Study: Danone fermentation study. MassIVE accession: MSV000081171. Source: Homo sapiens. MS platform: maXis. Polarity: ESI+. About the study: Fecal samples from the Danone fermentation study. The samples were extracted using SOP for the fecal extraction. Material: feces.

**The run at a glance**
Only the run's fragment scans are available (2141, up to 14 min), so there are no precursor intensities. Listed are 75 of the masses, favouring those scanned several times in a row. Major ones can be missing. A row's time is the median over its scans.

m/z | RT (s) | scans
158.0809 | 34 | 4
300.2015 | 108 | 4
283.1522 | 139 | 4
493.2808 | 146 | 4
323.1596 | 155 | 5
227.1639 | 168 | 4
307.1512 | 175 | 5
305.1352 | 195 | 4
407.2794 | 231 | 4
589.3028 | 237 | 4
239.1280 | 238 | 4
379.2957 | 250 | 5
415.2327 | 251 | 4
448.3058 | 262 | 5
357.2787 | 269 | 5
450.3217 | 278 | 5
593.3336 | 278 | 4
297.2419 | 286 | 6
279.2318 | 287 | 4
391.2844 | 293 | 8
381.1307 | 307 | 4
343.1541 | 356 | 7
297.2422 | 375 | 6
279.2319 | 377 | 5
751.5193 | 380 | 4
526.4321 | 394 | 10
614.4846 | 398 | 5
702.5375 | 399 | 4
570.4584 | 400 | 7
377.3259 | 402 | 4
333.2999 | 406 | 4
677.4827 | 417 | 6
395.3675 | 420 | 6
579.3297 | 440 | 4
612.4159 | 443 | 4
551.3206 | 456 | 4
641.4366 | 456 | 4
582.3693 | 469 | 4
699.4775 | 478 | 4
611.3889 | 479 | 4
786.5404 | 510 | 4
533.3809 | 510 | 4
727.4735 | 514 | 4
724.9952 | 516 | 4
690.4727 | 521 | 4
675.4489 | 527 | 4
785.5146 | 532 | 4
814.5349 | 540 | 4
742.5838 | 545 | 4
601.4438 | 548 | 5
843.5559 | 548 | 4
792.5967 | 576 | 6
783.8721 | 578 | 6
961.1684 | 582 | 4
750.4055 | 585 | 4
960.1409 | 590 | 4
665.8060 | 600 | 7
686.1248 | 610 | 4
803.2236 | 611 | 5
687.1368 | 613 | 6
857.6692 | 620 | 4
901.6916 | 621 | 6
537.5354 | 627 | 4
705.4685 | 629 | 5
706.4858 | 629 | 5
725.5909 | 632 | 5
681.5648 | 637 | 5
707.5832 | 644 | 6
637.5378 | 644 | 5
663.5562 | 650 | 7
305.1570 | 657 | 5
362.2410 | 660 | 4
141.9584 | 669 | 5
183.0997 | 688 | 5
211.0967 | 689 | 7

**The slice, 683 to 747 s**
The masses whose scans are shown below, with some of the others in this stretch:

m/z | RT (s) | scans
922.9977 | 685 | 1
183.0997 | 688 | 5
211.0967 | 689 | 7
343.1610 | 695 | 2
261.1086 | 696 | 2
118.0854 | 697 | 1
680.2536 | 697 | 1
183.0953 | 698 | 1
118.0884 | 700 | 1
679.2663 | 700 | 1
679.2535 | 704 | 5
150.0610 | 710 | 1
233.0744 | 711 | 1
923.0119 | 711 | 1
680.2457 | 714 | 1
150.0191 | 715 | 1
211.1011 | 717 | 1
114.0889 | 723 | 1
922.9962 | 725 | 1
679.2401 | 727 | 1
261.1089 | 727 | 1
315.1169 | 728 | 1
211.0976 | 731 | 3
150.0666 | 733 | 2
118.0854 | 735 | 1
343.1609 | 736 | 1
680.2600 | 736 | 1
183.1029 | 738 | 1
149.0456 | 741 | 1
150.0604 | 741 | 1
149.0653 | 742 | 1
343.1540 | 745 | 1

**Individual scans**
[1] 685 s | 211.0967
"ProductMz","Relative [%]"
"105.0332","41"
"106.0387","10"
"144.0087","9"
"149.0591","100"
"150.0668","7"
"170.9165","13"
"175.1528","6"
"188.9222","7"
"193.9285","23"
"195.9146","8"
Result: C11H15O4+; most likely C11H14O4 as [M+H]+. No structure assigned.
Ranked candidates for C11H14O4 [M+H]+:
  2-(2-Hydroxyethoxy)ethyl benzoate, O=C(OCCOCCO)c1ccccc1 0.22
  something else 0.78
Annotated peaks:
  149.0591 = C9H9O2+ (C2H6O2 lost)
  105.0332 = C7H5O+ (C4H10O3 lost)

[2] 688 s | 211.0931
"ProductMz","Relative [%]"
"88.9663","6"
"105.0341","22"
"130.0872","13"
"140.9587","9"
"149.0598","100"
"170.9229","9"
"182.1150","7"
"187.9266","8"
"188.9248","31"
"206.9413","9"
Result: Ion formula probably C9H16NaO4+. This scan alone may not settle the call.

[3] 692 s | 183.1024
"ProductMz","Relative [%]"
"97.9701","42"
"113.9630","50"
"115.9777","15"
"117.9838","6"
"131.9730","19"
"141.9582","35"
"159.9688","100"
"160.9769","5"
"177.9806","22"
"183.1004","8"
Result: Reads as inorganic or metal-containing ion.

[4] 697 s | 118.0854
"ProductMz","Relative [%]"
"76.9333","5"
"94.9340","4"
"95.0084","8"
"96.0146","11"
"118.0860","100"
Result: Reads as inorganic or metal-containing ion. This scan alone may not settle the call.

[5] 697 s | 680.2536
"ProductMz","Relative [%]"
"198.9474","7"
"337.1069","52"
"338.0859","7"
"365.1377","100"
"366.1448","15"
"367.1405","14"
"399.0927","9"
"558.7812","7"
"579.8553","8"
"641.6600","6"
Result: Tentative formulas, best first: C32H42NO15+, score 0.20.

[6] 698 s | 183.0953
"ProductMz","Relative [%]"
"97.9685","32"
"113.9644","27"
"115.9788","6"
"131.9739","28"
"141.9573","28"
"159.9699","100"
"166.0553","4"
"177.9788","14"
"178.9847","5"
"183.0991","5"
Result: Reads as inorganic or metal-containing ion.

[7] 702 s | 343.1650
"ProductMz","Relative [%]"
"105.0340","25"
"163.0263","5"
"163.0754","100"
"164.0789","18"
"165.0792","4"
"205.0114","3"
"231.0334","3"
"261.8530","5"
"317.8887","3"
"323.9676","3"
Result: Tentative formulas, best first: C19H23N2O4+, score 0.70. The first would be C19H22N2O4 as [M+H]+. Assuming C19H23N2O4+: peaks explained: 163.0754 C10H11O2+, 105.0340 C7H5O+.

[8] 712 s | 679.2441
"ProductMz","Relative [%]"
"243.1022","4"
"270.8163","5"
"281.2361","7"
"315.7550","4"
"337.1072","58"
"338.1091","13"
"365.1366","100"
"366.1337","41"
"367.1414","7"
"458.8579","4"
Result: C35H35N8O5S+; most likely C35H34N8O5S as [M+H]+. No structure assigned. This scan alone may not settle the call.
Ranked candidates for C35H34N8O5S [M+H]+:
  [C-]#[N+]C(=Cc1cc2c(s1)-c1ccc(N(C)CCOC(=O)NCc3ccc(COc4nc(N)nc5nc[nH]c45)cc3)cc1C2(C)C)C(=O)OC 0.19
  COC(=O)C(C#N)=Cc1cc2c(s1)-c1ccc(N(C)CCOC(=O)NCc3ccc(COc4nc(N)nc5nc[nH]c45)cc3)cc1C2(C)C 0.10
  something else 0.71

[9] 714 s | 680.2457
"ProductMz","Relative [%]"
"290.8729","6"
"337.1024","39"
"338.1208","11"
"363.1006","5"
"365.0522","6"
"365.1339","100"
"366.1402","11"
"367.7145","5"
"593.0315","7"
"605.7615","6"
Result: Ion formula probably C35H35N8O5S+. The selected precursor is its M+1 isotope peak.

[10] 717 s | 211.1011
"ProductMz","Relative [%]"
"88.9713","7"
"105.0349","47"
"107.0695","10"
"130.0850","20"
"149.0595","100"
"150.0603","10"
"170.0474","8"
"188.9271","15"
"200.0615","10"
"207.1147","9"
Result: Small ions: 107.0695 C4H11O3+.

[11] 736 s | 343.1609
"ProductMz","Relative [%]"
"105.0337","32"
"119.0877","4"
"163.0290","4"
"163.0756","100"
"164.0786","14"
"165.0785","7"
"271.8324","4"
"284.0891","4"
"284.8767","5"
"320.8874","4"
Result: Tentative formulas, best first: C14H23N4O6+, score 0.20.

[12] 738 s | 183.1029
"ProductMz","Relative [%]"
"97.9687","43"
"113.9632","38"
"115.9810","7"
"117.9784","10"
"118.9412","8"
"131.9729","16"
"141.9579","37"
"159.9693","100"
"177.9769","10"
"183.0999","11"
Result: Reads as inorganic or metal-containing ion.

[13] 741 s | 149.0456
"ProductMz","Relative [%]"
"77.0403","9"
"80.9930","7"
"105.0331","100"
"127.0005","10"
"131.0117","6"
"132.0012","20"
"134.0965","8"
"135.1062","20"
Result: C6H5N4O+; most likely C6H4N4O as [M+H]+. No structure assigned. This scan alone may not settle the call.
Annotated peaks:
  105.0331 = C5H3N3+•

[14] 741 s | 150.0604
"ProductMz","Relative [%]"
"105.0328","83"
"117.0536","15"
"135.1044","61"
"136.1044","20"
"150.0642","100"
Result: Ion formula probably C7H10NaO2+. The selected precursor is its M+1 isotope peak.

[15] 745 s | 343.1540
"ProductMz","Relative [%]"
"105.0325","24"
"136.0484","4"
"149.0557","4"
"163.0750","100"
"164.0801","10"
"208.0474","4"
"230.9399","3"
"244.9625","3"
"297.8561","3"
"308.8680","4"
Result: [M+H]+ of C20H22O5; probably Di(propylene glycol) dibenzoate, CC(COCC(C)OC(=O)c1ccccc1)OC(=O)c1ccccc1 or a near isomer. Class: Benzene and substituted derivatives. This scan alone may not settle the call.
Ranked candidates for C20H22O5 [M+H]+:
  Di(propylene glycol) dibenzoate, CC(COCC(C)OC(=O)c1ccccc1)OC(=O)c1ccccc1 0.39
  2-(2-benzoyloxypropoxy)propyl benzoate, CC(COC(=O)c1ccccc1)OCC(C)OC(=O)c1ccccc1 0.09
  3-(3-benzoyloxypropoxy)propyl benzoate, O=C(OCCCOCCCOC(=O)c1ccccc1)c1ccccc1 0.08
  2-(1-benzoyloxypropan-2-yloxy)propyl benzoate, CC(COC(=O)c1ccccc1)OC(C)COC(=O)c1ccccc1 0.07
  something else 0.37
Annotated peaks:
  163.0750 = C10H11O2+ (C10H12O3 lost)
  105.0325 = C7H5O+

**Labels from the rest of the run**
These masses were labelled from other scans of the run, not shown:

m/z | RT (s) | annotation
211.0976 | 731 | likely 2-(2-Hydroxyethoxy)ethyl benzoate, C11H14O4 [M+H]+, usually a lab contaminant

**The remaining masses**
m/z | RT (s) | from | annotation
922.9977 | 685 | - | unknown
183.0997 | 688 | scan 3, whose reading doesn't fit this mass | unknown
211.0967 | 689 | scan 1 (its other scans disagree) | probably C11H14O4 [M+H]+
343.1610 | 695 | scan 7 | unknown
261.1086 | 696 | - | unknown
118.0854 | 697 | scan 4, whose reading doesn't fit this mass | unknown
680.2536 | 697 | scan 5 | unknown
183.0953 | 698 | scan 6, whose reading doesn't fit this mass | unknown
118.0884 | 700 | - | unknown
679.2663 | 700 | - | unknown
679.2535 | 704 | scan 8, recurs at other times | probably C35H34N8O5S [M+H]+ (perhaps background, or a peak's tail)
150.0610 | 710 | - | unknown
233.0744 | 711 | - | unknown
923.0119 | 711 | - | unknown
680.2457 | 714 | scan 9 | perhaps an isotope peak of C35H35N8O5S+
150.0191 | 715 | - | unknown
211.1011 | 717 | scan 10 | unknown
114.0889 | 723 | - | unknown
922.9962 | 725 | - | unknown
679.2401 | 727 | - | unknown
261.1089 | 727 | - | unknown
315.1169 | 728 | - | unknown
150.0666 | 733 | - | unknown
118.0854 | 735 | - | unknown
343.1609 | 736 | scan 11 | unknown
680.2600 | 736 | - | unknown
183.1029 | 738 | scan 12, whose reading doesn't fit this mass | unknown
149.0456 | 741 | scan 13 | probably C6H4N4O [M+H]+
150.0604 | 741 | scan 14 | perhaps an isotope peak of C7H10NaO2+
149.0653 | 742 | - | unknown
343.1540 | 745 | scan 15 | likely Di(propylene glycol) dibenzoate or an isomer, C20H22O5 [M+H]+, usually a lab contaminant